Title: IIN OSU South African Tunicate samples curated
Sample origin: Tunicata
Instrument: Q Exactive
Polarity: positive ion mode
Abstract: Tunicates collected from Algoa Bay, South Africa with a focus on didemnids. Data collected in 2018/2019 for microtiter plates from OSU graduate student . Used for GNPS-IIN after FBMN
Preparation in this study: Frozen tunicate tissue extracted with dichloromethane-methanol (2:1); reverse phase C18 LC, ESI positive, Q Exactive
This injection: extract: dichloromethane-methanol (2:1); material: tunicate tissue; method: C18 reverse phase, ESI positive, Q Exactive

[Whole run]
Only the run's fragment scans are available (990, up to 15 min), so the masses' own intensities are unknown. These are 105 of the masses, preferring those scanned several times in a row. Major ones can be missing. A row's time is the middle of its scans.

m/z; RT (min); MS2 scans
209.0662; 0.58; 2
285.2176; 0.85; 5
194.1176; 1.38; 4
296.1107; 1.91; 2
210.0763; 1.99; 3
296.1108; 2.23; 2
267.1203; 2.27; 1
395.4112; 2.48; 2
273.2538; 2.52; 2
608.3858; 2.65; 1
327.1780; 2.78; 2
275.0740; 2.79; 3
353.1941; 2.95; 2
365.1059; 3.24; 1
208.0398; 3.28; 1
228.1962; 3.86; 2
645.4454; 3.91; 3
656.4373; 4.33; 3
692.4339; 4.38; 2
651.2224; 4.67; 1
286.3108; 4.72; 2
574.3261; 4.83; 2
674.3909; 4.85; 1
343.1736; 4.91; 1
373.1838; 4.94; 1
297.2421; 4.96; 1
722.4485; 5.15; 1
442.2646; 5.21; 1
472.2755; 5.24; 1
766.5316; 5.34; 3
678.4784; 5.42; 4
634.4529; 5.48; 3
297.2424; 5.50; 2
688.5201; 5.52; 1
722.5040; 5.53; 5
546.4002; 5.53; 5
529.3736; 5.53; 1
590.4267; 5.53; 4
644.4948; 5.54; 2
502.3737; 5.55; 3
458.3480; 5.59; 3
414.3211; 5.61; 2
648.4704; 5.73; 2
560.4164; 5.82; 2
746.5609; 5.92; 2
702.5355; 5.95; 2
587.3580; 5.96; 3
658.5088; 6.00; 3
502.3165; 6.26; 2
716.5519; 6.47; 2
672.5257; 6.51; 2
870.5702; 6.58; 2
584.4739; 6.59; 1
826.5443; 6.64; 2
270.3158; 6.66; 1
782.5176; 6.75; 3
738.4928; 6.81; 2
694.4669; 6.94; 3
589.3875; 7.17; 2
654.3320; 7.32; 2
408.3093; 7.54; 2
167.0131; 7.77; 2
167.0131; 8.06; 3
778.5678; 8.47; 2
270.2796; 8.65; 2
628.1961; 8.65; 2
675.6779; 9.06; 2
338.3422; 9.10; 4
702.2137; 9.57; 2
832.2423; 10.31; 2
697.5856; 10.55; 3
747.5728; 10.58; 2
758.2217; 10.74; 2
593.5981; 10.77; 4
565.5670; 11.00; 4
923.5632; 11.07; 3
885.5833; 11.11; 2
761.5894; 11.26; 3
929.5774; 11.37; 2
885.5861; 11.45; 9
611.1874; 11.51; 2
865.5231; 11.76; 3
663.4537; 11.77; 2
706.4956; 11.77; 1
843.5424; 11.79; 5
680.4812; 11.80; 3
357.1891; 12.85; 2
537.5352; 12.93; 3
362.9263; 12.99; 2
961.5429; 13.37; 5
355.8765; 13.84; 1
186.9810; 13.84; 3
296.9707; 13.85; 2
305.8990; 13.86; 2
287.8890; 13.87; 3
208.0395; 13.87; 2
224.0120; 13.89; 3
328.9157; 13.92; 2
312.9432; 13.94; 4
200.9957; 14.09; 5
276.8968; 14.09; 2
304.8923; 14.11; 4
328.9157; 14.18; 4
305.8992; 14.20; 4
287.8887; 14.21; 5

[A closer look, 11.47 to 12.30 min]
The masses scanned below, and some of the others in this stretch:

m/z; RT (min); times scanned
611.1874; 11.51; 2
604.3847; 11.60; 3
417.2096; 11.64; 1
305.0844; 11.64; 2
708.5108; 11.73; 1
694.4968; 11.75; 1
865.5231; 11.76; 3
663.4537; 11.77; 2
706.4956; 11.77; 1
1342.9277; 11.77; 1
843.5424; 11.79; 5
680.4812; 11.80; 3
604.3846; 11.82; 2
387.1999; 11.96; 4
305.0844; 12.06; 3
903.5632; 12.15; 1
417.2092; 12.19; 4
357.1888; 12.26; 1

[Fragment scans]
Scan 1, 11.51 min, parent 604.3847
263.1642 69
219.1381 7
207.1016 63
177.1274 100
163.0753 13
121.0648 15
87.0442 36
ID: [M+NH4]+ of C34H50O8, probably Cc1cc(CCC(=O)OCCOCCOCCOC(=O)CCc2cc(C)c(O)c(C(C)(C)C)c2)cc(C(C)(C)C)c1O. Confidence 0.85. Likely class: Benzene and substituted derivatives.
Peak assignments:
- m/z 87.0442 C4H7O2+
- m/z 121.0648 C8H9O+
- m/z 163.0753 C10H11O2+
- m/z 177.1274 C12H17O+ (*Cc1cc(C)c(O)c(C(C)(C)C)c1)
- m/z 207.1016 C12H15O3+
- m/z 219.1381 C14H19O2+ (*C(=O)CCc1cc(C)c(O)c(C(C)(C)C)c1)
- m/z 263.1642 C16H23O3+ (*CCOC(=O)CCc1cc(C)c(O)c(C(C)(C)C)c1)
Candidates for C34H50O8 [M+NH4]+, with the chance of each:
- 0.85 Cc1cc(CCC(=O)OCCOCCOCCOC(=O)CCc2cc(C)c(O)c(C(C)(C)C)c2)cc(C(C)(C)C)c1O
- 0.15 something else

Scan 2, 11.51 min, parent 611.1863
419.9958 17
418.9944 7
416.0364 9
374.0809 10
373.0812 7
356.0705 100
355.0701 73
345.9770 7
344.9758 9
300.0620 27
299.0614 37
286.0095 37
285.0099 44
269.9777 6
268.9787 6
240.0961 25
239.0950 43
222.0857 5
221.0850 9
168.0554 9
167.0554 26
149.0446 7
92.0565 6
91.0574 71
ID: Low-mass fragments fit 168.0554 C10H6N3+, 149.0446 C5H9O5+. Formula: undetermined. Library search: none.

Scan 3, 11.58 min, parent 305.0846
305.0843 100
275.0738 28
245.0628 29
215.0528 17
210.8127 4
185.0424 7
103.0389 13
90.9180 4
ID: Ion formula probably C10H18NaO9+. Confidence 0.62.
Peak assignments:
- m/z 103.0389 C4H7O3+
- m/z 185.0424 C6H10NaO5+
- m/z 215.0528 C7H12NaO6+ loss of C3H6O3
- m/z 245.0628 C8H14NaO7+ loss of C2H4O2
- m/z 275.0738 C9H16NaO8+ loss of CH2O
- m/z 305.0843 C10H18NaO9+ (precursor)

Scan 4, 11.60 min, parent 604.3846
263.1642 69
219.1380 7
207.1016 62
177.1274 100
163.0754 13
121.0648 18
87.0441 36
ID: [M+NH4]+ of C34H50O8, probably Cc1cc(CCC(=O)OCCOCCOCCOC(=O)CCc2cc(C)c(O)c(C(C)(C)C)c2)cc(C(C)(C)C)c1O. Confidence 0.85. Likely class: Benzene and substituted derivatives.
Peak assignments:
- m/z 87.0441 C4H7O2+
- m/z 121.0648 C8H9O+
- m/z 163.0754 C10H11O2+
- m/z 177.1274 C12H17O+ (*Cc1cc(C)c(O)c(C(C)(C)C)c1)
- m/z 207.1016 C12H15O3+
- m/z 219.1380 C14H19O2+ (*C(=O)CCc1cc(C)c(O)c(C(C)(C)C)c1)
- m/z 263.1642 C16H23O3+ (*CCOC(=O)CCc1cc(C)c(O)c(C(C)(C)C)c1)
Candidates for C34H50O8 [M+NH4]+, with the chance of each:
- 0.85 Cc1cc(CCC(=O)OCCOCCOCCOC(=O)CCc2cc(C)c(O)c(C(C)(C)C)c2)cc(C(C)(C)C)c1O
- 0.15 something else

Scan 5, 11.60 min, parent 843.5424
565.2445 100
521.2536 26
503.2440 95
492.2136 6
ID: Likely formula C53H70N4O5 ([M+H]+, ion C53H71N4O5+). Confidence 0.78. Likely class: Tetrapyrroles and derivatives.
Peak assignments:
- m/z 503.2440 C32H31N4O2+
- m/z 521.2536 C32H33N4O3+
- m/z 565.2445 C33H33N4O5+
Candidates for C53H70N4O5 [M+H]+, with the chance of each:
- 0.39 Aristophyll-C, C=Cc1c(C)c2cc3nc(c4c5[nH]c(cc6nc(cc1[nH]2)C(C)=C6CC)c(C)c5C(=O)OC4=O)C(CCC(=O)OCC=C(C)CCCC(C)CCCC(C)CCCC(C)C)C3C
- 0.05 C=CC1=C(C)c2cc3[nH]c(c4c5[nH]c(cc6nc(cc1n2)C(C)=C6CC)c(C)c5C(=O)OC4=O)C(CCC(=O)OCC(C)=CCCC(C)CCCC(C)CCCC(C)CC)C3C
- 0.56 something else

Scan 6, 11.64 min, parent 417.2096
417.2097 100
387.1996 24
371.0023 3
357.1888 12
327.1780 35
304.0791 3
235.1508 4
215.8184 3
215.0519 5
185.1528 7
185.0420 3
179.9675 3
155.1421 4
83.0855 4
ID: Precursor loses CH2O to 387.1996, C2H4O2 to 357.1888. Low-mass fragments fit 83.0855 C6H11+. Ranked ion formulas (unconfirmed): C24H33O4S+, score 0.39. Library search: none.

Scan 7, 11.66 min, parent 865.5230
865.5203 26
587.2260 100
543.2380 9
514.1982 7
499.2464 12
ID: Appears at about the same time as scan 5, and the two masses fit one molecule, C53H70N4O5, as [M+H]+ there and [M+Na]+ here. So this ion is probably C53H70N4NaO5+.
Peak assignments:
- m/z 514.1982 C32H29NNaO4+
- m/z 587.2260 C33H32N4NaO5+
- m/z 865.5203 C53H70N4NaO5+ (precursor)

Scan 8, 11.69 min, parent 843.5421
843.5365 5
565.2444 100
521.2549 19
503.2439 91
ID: Likely formula C53H70N4O5 ([M+H]+, ion C53H71N4O5+). Confidence 0.78. Likely class: Tetrapyrroles and derivatives.
Peak assignments:
- m/z 503.2439 C32H31N4O2+
- m/z 521.2549 C32H33N4O3+
- m/z 565.2444 C33H33N4O5+
- m/z 843.5365 C53H71N4O5+ (precursor)
Candidates for C53H70N4O5 [M+H]+, with the chance of each:
- 0.39 Aristophyll-C, C=Cc1c(C)c2cc3nc(c4c5[nH]c(cc6nc(cc1[nH]2)C(C)=C6CC)c(C)c5C(=O)OC4=O)C(CCC(=O)OCC=C(C)CCCC(C)CCCC(C)CCCC(C)C)C3C
- 0.05 C=CC1=C(C)c2cc3[nH]c(c4c5[nH]c(cc6nc(cc1n2)C(C)=C6CC)c(C)c5C(=O)OC4=O)C(CCC(=O)OCC(C)=CCCC(C)CCCC(C)CCCC(C)CC)C3C
- 0.56 something else

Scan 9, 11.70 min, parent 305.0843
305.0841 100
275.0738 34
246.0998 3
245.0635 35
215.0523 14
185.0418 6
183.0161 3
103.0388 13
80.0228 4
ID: Ion formula probably C10H18NaO9+. Confidence 0.62.
Peak assignments:
- m/z 103.0388 C4H7O3+
- m/z 185.0418 C6H10NaO5+
- m/z 215.0523 C7H12NaO6+ loss of C3H6O3
- m/z 245.0635 C8H14NaO7+ loss of C2H4O2
- m/z 275.0738 C9H16NaO8+ loss of CH2O
- m/z 305.0841 C10H18NaO9+ (precursor)

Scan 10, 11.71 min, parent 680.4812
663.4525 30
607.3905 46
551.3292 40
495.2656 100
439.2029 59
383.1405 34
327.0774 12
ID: [M+NH4]+ of C42H63O4P, probably Tris(2,4-di-tert-butylphenyl)phosphate, CC(C)(C)c1ccc(OP(=O)(Oc2ccc(C(C)(C)C)cc2C(C)(C)C)Oc2ccc(C(C)(C)C)cc2C(C)(C)C)c(C(C)(C)C)c1. Confidence 0.84. Likely class: Organic phosphoric acids and derivatives.
Peak assignments:
- m/z 327.0774 C18H16O4P+
- m/z 383.1405 C22H24O4P+
- m/z 439.2029 C26H32O4P+
- m/z 495.2656 C30H40O4P+
- m/z 551.3292 C34H48O4P+
- m/z 607.3905 C38H56O4P+ loss of C4H11N
- m/z 663.4525 C42H64O4P+ loss of NH3
Candidates for C42H63O4P [M+NH4]+, with the chance of each:
- 0.84 Tris(2,4-di-tert-butylphenyl)phosphate, CC(C)(C)c1ccc(OP(=O)(Oc2ccc(C(C)(C)C)cc2C(C)(C)C)Oc2ccc(C(C)(C)C)cc2C(C)(C)C)c(C(C)(C)C)c1
- 0.16 something else

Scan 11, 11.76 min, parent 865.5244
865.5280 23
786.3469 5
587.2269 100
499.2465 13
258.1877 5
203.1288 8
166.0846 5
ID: Comes out with scan 5, and the two masses fit one molecule, C53H70N4O5, as [M+H]+ there and [M+Na]+ here. That would make the ion C53H70N4NaO5+.
Peak assignments:
- m/z 166.0846 C7H13NNaO2+
- m/z 203.1288 C11H15N4+
- m/z 865.5280 C53H70N4NaO5+ (precursor)

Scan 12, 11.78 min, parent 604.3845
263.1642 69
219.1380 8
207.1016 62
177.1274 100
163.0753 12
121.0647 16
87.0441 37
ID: [M+NH4]+ of C34H50O8, probably Cc1cc(CCC(=O)OCCOCCOCCOC(=O)CCc2cc(C)c(O)c(C(C)(C)C)c2)cc(C(C)(C)C)c1O. Confidence 0.85. Likely class: Benzene and substituted derivatives.
Peak assignments:
- m/z 87.0441 C4H7O2+
- m/z 121.0647 C8H9O+
- m/z 163.0753 C10H11O2+
- m/z 177.1274 C12H17O+ (*Cc1cc(C)c(O)c(C(C)(C)C)c1)
- m/z 207.1016 C12H15O3+
- m/z 219.1380 C14H19O2+ (*C(=O)CCc1cc(C)c(O)c(C(C)(C)C)c1)
- m/z 263.1642 C16H23O3+ (*CCOC(=O)CCc1cc(C)c(O)c(C(C)(C)C)c1)
Candidates for C34H50O8 [M+NH4]+, with the chance of each:
- 0.85 Cc1cc(CCC(=O)OCCOCCOCCOC(=O)CCc2cc(C)c(O)c(C(C)(C)C)c2)cc(C(C)(C)C)c1O
- 0.15 something else

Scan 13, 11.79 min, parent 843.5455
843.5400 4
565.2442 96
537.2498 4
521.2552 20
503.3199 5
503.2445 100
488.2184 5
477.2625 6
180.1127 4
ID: Likely formula C53H70N4O5 ([M+H]+, ion C53H71N4O5+). Confidence 0.77. Likely class: Tetrapyrroles and derivatives.
Peak assignments:
- m/z 180.1127 C9H14N3O+
- m/z 477.2625 C30H37O5+
- m/z 488.2184 C28H30N3O5+
- m/z 503.2445 C32H31N4O2+
- m/z 521.2552 C32H33N4O3+
- m/z 537.2498 C32H33N4O4+
- m/z 565.2442 C33H33N4O5+
- m/z 843.5400 C53H71N4O5+ (precursor)
Candidates for C53H70N4O5 [M+H]+, with the chance of each:
- 0.39 Aristophyll-C, C=Cc1c(C)c2cc3nc(c4c5[nH]c(cc6nc(cc1[nH]2)C(C)=C6CC)c(C)c5C(=O)OC4=O)C(CCC(=O)OCC=C(C)CCCC(C)CCCC(C)CCCC(C)C)C3C
- 0.05 C=CC1=C(C)c2cc3[nH]c(c4c5[nH]c(cc6nc(cc1n2)C(C)=C6CC)c(C)c5C(=O)OC4=O)C(CCC(=O)OCC(C)=CCCC(C)CCCC(C)CCCC(C)CC)C3C
- 0.56 something else

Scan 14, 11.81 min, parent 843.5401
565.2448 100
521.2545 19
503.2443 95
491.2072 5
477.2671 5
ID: Likely formula C53H70N4O5 ([M+H]+, ion C53H71N4O5+). Confidence 0.78. Likely class: Tetrapyrroles and derivatives.
Peak assignments:
- m/z 491.2072 C30H27N4O3+
- m/z 503.2443 C32H31N4O2+
- m/z 521.2545 C32H33N4O3+
- m/z 565.2448 C33H33N4O5+
Candidates for C53H70N4O5 [M+H]+, with the chance of each:
- 0.39 Aristophyll-C, C=Cc1c(C)c2cc3nc(c4c5[nH]c(cc6nc(cc1[nH]2)C(C)=C6CC)c(C)c5C(=O)OC4=O)C(CCC(=O)OCC=C(C)CCCC(C)CCCC(C)CCCC(C)C)C3C
- 0.05 C=CC1=C(C)c2cc3[nH]c(c4c5[nH]c(cc6nc(cc1n2)C(C)=C6CC)c(C)c5C(=O)OC4=O)C(CCC(=O)OCC(C)=CCCC(C)CCCC(C)CCCC(C)CC)C3C
- 0.56 something else

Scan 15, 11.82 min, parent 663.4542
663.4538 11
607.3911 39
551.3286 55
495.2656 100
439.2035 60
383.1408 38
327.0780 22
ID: Appears at about the same time as scan 10, and together they fit one molecule, C42H63O4P, as [M+NH4]+ there and [M+H]+ here. Putatively Tris(2,4-di-tert-butylphenyl)phosphate (C42H63O4P, [M+H]+): c1(C(C)(C)C)cc(C(C)(C)C)ccc1OP(=O)(Oc1ccc(C(C)(C)C)cc1C(C)(C)C)Oc1ccc(C(C)(C)C)cc1C(C)(C)C.
Peak assignments:
- m/z 383.1408 C22H24O4P+
- m/z 439.2035 C26H32O4P+
- m/z 495.2656 C30H40O4P+
- m/z 551.3286 C34H48O4P+
- m/z 607.3911 C38H56O4P+ loss of C4H8
- m/z 663.4538 C42H64O4P+ (precursor)

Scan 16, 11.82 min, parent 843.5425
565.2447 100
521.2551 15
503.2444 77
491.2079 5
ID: Likely formula C53H70N4O5 ([M+H]+, ion C53H71N4O5+). Confidence 0.77.
Peak assignments:
- m/z 491.2079 C30H27N4O3+
- m/z 503.2444 C32H31N4O2+
- m/z 521.2551 C32H33N4O3+
- m/z 565.2447 C33H33N4O5+
Candidates for C53H70N4O5 [M+H]+, with the chance of each:
- 0.39 Aristophyll-C, C=Cc1c(C)c2cc3nc(c4c5[nH]c(cc6nc(cc1[nH]2)C(C)=C6CC)c(C)c5C(=O)OC4=O)C(CCC(=O)OCC=C(C)CCCC(C)CCCC(C)CCCC(C)C)C3C
- 0.05 C=CC1=C(C)c2cc3[nH]c(c4c5[nH]c(cc6nc(cc1n2)C(C)=C6CC)c(C)c5C(=O)OC4=O)C(CCC(=O)OCC(C)=CCCC(C)CCCC(C)CCCC(C)CC)C3C
- 0.56 something else

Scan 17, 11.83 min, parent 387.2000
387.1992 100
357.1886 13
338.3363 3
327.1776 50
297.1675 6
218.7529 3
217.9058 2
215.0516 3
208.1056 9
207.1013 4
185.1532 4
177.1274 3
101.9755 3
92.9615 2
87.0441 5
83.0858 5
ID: Ion formula probably C17H32NaO8+. Confidence 0.70.
Peak assignments:
- m/z 83.0858 C6H11+
- m/z 87.0441 C4H7O2+
- m/z 177.1274 C12H17O+
- m/z 185.1532 C11H21O2+
- m/z 207.1013 C12H15O3+
- m/z 215.0516 C7H12NaO6+
- m/z 297.1675 C14H26NaO5+ loss of C3H6O3
- m/z 327.1776 C15H28NaO6+ loss of C2H4O2
- m/z 357.1886 C16H30NaO7+ loss of CH2O
- m/z 387.1992 C17H32NaO8+ (precursor)

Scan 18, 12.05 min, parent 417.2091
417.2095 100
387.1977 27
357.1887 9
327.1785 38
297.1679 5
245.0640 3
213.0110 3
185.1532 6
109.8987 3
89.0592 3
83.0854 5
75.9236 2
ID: Precursor loses CH2O to 387.1977, C2H4O2 to 357.1887. Ranked ion formulas (unconfirmed): C24H33O4S+, score 0.70. Top candidate: [M+H]+ of C24H32O4S. If C24H33O4S+: assigned ions: 387.1977 C23H31O3S+, 357.1887 C22H29O2S+, 327.1785 C21H27OS+, 297.1679 C20H25S+, 245.0640 C14H13O2S+, 185.1532 C11H21O2+, 83.0854 C6H11+. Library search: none.

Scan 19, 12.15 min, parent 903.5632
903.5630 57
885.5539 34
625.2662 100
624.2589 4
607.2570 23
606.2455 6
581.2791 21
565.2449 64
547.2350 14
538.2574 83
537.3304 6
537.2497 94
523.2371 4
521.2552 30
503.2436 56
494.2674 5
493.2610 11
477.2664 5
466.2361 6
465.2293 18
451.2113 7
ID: [M+H]+ of C55H74N4O7; a weak lead is C=Cc1c(C)c2cc3nc(c4c5nc(cc6[nH]c(cc1[nH]2)c(C)c6CC)C(C)=C5C(=O)OC4(O)C(=O)OC)C(CCC(=O)OCC=C(C)CCCC(C)CCCC(C)CCCC(C)C)C3C or something close to it. Confidence 0.62. Likely class: Tetrapyrroles and derivatives.
Peak assignments:
- m/z 465.2293 C29H29N4O2+
- m/z 493.2610 C31H33N4O2+
- m/z 537.2497 C32H33N4O4+
- m/z 547.2350 C33H31N4O4+
- m/z 565.2449 C33H33N4O5+
- m/z 581.2791 C36H39NO6+•
- m/z 607.2570 C35H35N4O6+
- m/z 625.2662 C35H37N4O7+
- m/z 885.5539 C55H73N4O6+ loss of H2O
- m/z 903.5630 C55H75N4O7+ (precursor)

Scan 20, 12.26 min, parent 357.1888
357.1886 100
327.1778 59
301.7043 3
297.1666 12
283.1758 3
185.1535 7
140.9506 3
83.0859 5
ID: Ion formula probably C16H30NaO7+. Confidence 0.62.
Peak assignments:
- m/z 83.0859 C6H11+
- m/z 185.1535 C11H21O2+
- m/z 283.1758 C12H27O7+ loss of C4H3Na
- m/z 297.1666 C14H26NaO5+ loss of C2H4O2
- m/z 327.1778 C15H28NaO6+ loss of CH2O
- m/z 357.1886 C16H30NaO7+ (precursor)

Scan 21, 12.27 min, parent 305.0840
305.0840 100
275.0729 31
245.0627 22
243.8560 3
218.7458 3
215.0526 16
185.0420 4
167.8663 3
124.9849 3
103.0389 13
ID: Ion formula probably C10H18NaO9+. Confidence 0.62.
Peak assignments:
- m/z 103.0389 C4H7O3+
- m/z 124.9849 C3H2NaO4+
- m/z 185.0420 C6H10NaO5+
- m/z 215.0526 C7H12NaO6+ loss of C3H6O3
- m/z 245.0627 C8H14NaO7+ loss of C2H4O2
- m/z 275.0729 C9H16NaO8+ loss of CH2O
- m/z 305.0840 C10H18NaO9+ (precursor)

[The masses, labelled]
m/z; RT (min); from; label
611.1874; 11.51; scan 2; unlabelled
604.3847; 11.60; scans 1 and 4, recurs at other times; likely Cc1cc(CCC(=O)OCCOCCOCCOC(=O)CCc2cc(C)c(O)c(C(C)(C)C)c2)cc(C(C)(C)C)c1O, C34H50O8 [M+NH4]+, usually a lab contaminant (perhaps background, or a peak's tail)
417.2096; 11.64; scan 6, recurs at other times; unlabelled (perhaps background, or a peak's tail)
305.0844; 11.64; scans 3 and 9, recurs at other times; tentatively C10H18NaO9+ (perhaps background, or a peak's tail)
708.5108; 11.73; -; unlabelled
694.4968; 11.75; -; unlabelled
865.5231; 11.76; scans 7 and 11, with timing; probably [M+Na]+ of the molecule that gives 843.5424 (C53H70N4O5)
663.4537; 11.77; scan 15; putatively Tris(2,4-di-tert-butylphenyl)phosphate, C42H63O4P [M+H]+, usually a lab contaminant
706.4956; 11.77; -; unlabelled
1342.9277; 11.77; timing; probably [2M+NH4]+ of the molecule that gives 663.4537 (putatively Tris(2,4-di-tert-butylphenyl)phosphate), usually a lab contaminant
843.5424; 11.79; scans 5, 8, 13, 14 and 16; probably C53H70N4O5 [M+H]+
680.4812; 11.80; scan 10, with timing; probably [M+NH4]+ of the molecule that gives 663.4537 (putatively Tris(2,4-di-tert-butylphenyl)phosphate), usually a lab contaminant
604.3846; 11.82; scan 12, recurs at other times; likely Cc1cc(CCC(=O)OCCOCCOCCOC(=O)CCc2cc(C)c(O)c(C(C)(C)C)c2)cc(C(C)(C)C)c1O, C34H50O8 [M+NH4]+, usually a lab contaminant (perhaps background, or a peak's tail)
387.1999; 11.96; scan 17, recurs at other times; tentatively C17H32NaO8+ (perhaps background, or a peak's tail)
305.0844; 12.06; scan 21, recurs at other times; tentatively C10H18NaO9+ (perhaps background, or a peak's tail)
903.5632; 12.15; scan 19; tentatively C=Cc1c(C)c2cc3nc(c4c5nc(cc6[nH]c(cc1[nH]2)c(C)c6CC)C(C)=C5C(=O)OC4(O)C(=O)OC)C(CCC(=O)OCC=C(C)CCCC(C)CCCC(C)CCCC(C)C)C3C or an isomer, C55H74N4O7 [M+H]+
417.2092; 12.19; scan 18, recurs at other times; unlabelled (perhaps background, or a peak's tail)
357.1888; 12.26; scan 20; tentatively C16H30NaO7+

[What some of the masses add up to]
- At 11.77 min, 3 masses probably come from one molecule, putatively Tris(2,4-di-tert-butylphenyl)phosphate (C42H63O4P), usually a lab contaminant: 663.4537 [M+H]+, 680.4812 [M+NH4]+ and 1342.9277 [2M+NH4]+.
- At 11.79 min, 2 masses probably come from one molecule, C53H70N4O5: 843.5424 [M+H]+ and 865.5231 [M+Na]+.